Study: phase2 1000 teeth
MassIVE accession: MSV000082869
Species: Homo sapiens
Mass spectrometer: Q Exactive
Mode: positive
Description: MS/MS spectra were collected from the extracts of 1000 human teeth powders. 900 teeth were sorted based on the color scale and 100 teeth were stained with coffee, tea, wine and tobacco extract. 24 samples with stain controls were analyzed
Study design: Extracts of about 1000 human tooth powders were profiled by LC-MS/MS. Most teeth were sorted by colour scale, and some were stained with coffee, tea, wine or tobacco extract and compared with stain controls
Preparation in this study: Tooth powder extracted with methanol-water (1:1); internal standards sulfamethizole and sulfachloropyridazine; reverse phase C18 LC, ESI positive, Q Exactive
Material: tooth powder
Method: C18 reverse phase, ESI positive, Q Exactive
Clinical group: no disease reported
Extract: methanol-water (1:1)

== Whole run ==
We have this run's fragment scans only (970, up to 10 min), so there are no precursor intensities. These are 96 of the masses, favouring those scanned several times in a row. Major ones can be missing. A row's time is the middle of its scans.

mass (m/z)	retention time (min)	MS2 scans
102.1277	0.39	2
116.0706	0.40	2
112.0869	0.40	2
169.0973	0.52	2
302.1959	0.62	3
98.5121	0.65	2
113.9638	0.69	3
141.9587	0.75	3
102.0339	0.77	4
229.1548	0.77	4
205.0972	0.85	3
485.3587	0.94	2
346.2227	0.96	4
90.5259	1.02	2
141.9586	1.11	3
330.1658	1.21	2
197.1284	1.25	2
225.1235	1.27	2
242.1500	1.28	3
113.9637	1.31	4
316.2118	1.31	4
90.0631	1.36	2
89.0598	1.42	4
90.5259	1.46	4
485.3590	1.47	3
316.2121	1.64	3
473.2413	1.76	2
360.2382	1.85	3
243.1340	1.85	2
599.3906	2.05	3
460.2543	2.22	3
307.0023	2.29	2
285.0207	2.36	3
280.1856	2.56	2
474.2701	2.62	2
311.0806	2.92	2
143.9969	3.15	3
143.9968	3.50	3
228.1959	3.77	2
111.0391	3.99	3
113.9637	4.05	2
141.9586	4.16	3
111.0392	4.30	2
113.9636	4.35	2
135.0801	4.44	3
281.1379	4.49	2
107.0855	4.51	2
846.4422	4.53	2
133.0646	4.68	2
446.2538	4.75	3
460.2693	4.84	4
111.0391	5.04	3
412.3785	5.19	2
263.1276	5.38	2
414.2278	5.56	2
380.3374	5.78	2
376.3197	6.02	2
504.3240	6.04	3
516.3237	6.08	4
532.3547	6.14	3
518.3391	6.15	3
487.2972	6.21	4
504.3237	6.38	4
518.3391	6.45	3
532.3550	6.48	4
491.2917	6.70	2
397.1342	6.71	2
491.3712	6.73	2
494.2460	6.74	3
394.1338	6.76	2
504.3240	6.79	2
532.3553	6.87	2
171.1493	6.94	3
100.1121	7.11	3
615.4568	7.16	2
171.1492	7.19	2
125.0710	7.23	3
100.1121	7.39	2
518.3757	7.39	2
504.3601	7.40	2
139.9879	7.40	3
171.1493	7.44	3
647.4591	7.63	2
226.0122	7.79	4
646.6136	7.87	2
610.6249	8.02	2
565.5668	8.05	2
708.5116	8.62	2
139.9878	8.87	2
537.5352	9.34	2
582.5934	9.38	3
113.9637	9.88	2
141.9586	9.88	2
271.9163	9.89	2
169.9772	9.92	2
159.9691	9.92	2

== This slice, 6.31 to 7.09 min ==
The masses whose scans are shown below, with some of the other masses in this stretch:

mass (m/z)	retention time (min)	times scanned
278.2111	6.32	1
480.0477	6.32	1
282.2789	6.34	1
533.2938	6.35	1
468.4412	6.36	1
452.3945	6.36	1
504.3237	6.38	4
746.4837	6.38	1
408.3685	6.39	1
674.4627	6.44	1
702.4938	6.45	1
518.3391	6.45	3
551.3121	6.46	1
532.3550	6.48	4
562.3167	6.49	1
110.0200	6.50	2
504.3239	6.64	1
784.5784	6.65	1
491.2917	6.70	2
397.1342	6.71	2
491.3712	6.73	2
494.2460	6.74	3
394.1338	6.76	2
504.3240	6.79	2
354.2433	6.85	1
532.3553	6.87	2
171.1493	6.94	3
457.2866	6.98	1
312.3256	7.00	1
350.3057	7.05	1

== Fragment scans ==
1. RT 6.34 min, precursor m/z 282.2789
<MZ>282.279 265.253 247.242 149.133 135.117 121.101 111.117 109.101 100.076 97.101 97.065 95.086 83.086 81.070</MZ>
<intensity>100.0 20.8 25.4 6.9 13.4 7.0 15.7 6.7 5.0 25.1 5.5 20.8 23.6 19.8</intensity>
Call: A weak lead: FA 18:1 amide, C18H35NO, [M+H]+. Confidence 0.51.
Fragment ions:
  282.279 C18H36NO+ (precursor)
  265.253 C18H33O+ (NH3 lost)
  247.242 C18H31+ (H2O + NH3 lost)
  149.133 C11H17+
  135.117 C10H15+
  121.101 C9H13+
  111.117 C8H15+ (C10H21NO lost)
  109.101 C8H13+ (C10H23NO lost)
  100.076 C5H10NO+ (C13H26 lost)
  97.101 C7H13+ (C11H23NO lost)
  97.065 C6H9O+ (C12H27N lost)
  95.086 C7H11+ (C11H25NO lost)
  83.086 C6H11+ (C12H25NO lost)
  81.070 C6H9+

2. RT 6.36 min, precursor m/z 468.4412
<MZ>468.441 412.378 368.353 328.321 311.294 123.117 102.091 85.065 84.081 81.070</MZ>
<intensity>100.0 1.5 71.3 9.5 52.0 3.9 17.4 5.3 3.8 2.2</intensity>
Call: Likely CCCCCCCCCCCCCCCCCC(=O)OCCN1C(C)(C)CC(O)CC1(C)C or a close isomer (C29H57NO3, [M+H]+). Confidence 0.71. Class: Fatty Acyls.
Fragment ions:
  468.441 C29H58NO3+ (precursor)
  368.353 C23H46NO2+ (C6H12O lost)
  328.321 C20H42NO2+ (C9H16O lost)
  311.294 C20H39O2+ (C9H19NO lost)
  123.117 C9H15+
  102.091 C5H12NO+
  85.065 C5H9O+
  84.081 C5H10N+

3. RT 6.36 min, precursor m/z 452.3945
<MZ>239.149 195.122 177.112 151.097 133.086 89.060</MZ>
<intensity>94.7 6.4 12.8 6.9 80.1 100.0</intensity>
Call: Likely CCCCCCCCCCCCCCOCCOCCOCCOCCOCCO or a close isomer (C24H50O6, [M+NH4]+). Confidence 0.75. Class: Organooxygen compounds.
Fragment ions:
  239.149 C10H23O6+
  195.122 C8H19O5+
  151.097 C6H15O4+

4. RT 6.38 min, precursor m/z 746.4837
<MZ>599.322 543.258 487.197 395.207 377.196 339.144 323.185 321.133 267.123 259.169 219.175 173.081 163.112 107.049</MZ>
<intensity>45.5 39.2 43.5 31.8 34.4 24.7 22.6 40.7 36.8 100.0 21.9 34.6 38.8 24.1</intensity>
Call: Ion C42H68NO10+, likely [M+NH4]+ of C42H64O10; structure open. Confidence 0.88. Class: Benzene and substituted derivatives.
Fragment ions:
  395.207 C21H31O7+
  377.196 C21H29O6+
  339.144 C17H23O7+
  323.185 C18H27O5+
  321.133 C17H21O6+
  267.123 C14H19O5+
  259.169 C17H23O2+
  219.175 C15H23O+
  173.081 C8H13O4+
  163.112 C11H15O+
  107.049 C7H7O+
Candidates for C42H64O10 [M+NH4]+, with the chance of each:
  CC(C)(C)c1cc(CCC(=O)OCC(CO)(COC(=O)CCO)COC(=O)CCc2cc(C(C)(C)C)c(O)c(C(C)(C)C)c2)cc(C(C)(C)C)c1O (in silico) 6%
  CC(C)(C)c1cc(CCC(=O)OCC(CO)(COCCC(=O)O)COC(=O)CCc2cc(C(C)(C)C)c(O)c(C(C)(C)C)c2)cc(C(C)(C)C)c1O (in silico) 6%
  something else 88%

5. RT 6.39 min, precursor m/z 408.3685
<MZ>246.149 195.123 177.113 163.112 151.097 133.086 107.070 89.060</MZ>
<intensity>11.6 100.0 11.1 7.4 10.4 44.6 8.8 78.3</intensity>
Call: [M+NH4]+ of C22H46O5; a weak lead is 2-[2-[2-(2-tetradecoxyethoxy)ethoxy]ethoxy]ethanol, CCCCCCCCCCCCCCOCCOCCOCCOCCO or something close to it. Confidence 0.63. Class: Organooxygen compounds.
Fragment ions:
  195.123 C8H19O5+
  163.112 C11H15O+
  151.097 C6H15O4+
  107.070 C4H11O3+

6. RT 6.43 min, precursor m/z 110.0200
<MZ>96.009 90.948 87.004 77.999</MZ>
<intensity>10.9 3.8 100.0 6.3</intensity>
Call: Reads as inorganic or metal-containing ion. Confidence 0.92.

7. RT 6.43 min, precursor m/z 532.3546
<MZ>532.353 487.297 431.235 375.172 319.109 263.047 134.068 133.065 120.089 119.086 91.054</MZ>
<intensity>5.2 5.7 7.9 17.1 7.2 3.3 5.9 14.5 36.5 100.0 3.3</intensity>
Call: Tentative composition C31H48NO6+. What was isolated is the M+2 isotope of that ion. Confidence 0.55.

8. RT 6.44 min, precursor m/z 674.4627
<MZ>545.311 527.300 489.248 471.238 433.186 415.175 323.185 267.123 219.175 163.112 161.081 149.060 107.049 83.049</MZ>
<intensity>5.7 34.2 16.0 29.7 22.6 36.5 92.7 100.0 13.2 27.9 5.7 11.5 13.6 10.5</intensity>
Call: Likely CC(C)(C)c1cc(CCC(=O)OCC(CO)(CO)COC(=O)CCc2cc(C(C)(C)C)c(O)c(C(C)(C)C)c2)cc(C(C)(C)C)c1O (C39H60O8, [M+NH4]+). Confidence 0.77. Class: Benzene and substituted derivatives.
Fragment ions:
  545.311 C31H45O8+ (C8H19N lost)
  489.248 C27H37O8+ (C12H27N lost)
  433.186 C23H29O8+
  323.185 C18H27O5+
  267.123 C14H19O5+
  219.175 C15H23O+ (piece *Cc1cc(C(C)(C)C)c(O)c(C(C)(C)C)c1)
  163.112 C11H15O+
  161.081 C7H13O4+
  149.060 C9H9O2+
  107.049 C7H7O+ hydroxybenzyl
  83.049 C5H7O+
Candidates for C39H60O8 [M+NH4]+, with the chance of each:
  CC(C)(C)c1cc(CCC(=O)OCC(CO)(CO)COC(=O)CCc2cc(C(C)(C)C)c(O)c(C(C)(C)C)c2)cc(C(C)(C)C)c1O 77%
  something else 23%

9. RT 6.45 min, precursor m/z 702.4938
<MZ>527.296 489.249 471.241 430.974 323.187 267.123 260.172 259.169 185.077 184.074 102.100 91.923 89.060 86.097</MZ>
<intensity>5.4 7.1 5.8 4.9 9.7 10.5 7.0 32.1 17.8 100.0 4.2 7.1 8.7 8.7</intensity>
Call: Low-mass fragments fit 89.060 C4H9O2+, 86.097 C5H12N+.

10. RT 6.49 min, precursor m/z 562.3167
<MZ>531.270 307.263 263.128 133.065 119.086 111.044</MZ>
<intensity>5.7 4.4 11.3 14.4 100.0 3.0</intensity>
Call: Ranked ion formulas (unconfirmed): C34H44NO6+ 0.76. Under C34H44NO6+: fragments: 307.263 C20H35O2+, 263.128 C15H19O4+, 133.065 C9H9O+, 119.086 C9H11+.

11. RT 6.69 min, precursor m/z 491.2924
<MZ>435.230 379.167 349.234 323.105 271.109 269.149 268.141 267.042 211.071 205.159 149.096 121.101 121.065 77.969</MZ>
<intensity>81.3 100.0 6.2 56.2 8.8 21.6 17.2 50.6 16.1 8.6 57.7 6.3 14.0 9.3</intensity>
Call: Ion C28H44O5P+, likely [M+H]+ of C28H43O5P; structure open. Confidence 0.96.
Fragment ions:
  435.230 C24H36O5P+ (C4H8 lost)
  379.167 C20H28O5P+ (C8H16 lost)
  323.105 C16H20O5P+ (C12H24 lost)
  271.109 C13H20O4P+
  267.042 C12H12O5P+
  205.159 C14H21O+
  149.096 C10H13O+
  121.101 C9H13+
  121.065 C8H9O+

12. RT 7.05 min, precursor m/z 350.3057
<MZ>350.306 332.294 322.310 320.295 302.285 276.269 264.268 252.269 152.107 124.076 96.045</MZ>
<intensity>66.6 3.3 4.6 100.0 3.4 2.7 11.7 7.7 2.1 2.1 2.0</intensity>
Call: Ion formula C22H40NO2+; adduct and structure open. Confidence 0.99.
Fragment ions:
  350.306 C22H40NO2+ (precursor)
  322.310 C21H40NO+ (CO lost)
  320.295 C21H38NO+ (CH2O lost)
  264.268 C18H34N+ (C4H6O2 lost)
  252.269 C17H34N+ (C5H6O2 lost)
Candidates, with the chance of each:
  3-octadec-9-enyl-2H-1,3-oxazin-6-one, CCCCCCCCC=CCCCCCCCCN1C=CC(=O)OC1 as [M+H]+ 7%
  CCCCCCCCCCCCCC=CC(O)C(CO)NC(=O)C1CC1 as [M+H-H2O]+ (in silico) 3%
  something else 90%

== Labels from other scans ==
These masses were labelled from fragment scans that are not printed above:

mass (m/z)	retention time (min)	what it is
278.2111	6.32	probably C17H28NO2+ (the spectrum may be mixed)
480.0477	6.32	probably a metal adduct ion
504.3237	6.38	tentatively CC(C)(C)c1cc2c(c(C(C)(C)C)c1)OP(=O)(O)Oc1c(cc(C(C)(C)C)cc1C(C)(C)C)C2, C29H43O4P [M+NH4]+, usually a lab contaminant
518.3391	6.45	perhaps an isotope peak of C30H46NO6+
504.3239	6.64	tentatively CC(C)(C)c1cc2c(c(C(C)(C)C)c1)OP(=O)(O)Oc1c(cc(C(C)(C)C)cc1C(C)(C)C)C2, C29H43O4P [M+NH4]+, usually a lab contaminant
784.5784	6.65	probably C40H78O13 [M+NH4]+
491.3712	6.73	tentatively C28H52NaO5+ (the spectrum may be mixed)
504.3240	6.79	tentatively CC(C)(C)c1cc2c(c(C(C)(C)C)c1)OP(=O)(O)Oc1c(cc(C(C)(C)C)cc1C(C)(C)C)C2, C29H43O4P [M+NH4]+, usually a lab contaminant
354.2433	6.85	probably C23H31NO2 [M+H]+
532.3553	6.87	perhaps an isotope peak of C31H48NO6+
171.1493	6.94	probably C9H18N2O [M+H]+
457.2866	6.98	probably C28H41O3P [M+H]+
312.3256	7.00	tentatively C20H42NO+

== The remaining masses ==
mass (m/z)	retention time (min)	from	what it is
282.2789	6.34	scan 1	tentatively FA 18:1 amide, C18H35NO [M+H]+, usually a lab contaminant
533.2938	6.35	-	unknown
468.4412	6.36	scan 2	likely CCCCCCCCCCCCCCCCCC(=O)OCCN1C(C)(C)CC(O)CC1(C)C or an isomer, C29H57NO3 [M+H]+, usually a lab contaminant
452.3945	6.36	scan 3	likely CCCCCCCCCCCCCCOCCOCCOCCOCCOCCO or an isomer, C24H50O6 [M+NH4]+, usually a lab contaminant
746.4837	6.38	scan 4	probably C42H64O10 [M+NH4]+
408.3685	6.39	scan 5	tentatively 2-[2-[2-(2-tetradecoxyethoxy)ethoxy]ethoxy]ethanol or an isomer, C22H46O5 [M+NH4]+, usually a lab contaminant
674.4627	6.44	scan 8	likely CC(C)(C)c1cc(CCC(=O)OCC(CO)(CO)COC(=O)CCc2cc(C(C)(C)C)c(O)c(C(C)(C)C)c2)cc(C(C)(C)C)c1O, C39H60O8 [M+NH4]+, usually a lab contaminant
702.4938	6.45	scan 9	unknown
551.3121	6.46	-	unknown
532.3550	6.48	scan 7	perhaps an isotope peak of C31H48NO6+
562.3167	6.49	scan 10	unknown
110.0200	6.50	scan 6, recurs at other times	probably an inorganic or metal-containing ion (perhaps background, or a peak's tail)
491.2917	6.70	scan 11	probably C28H43O5P [M+H]+
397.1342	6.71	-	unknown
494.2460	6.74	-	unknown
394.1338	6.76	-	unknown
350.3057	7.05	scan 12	C22H40NO2+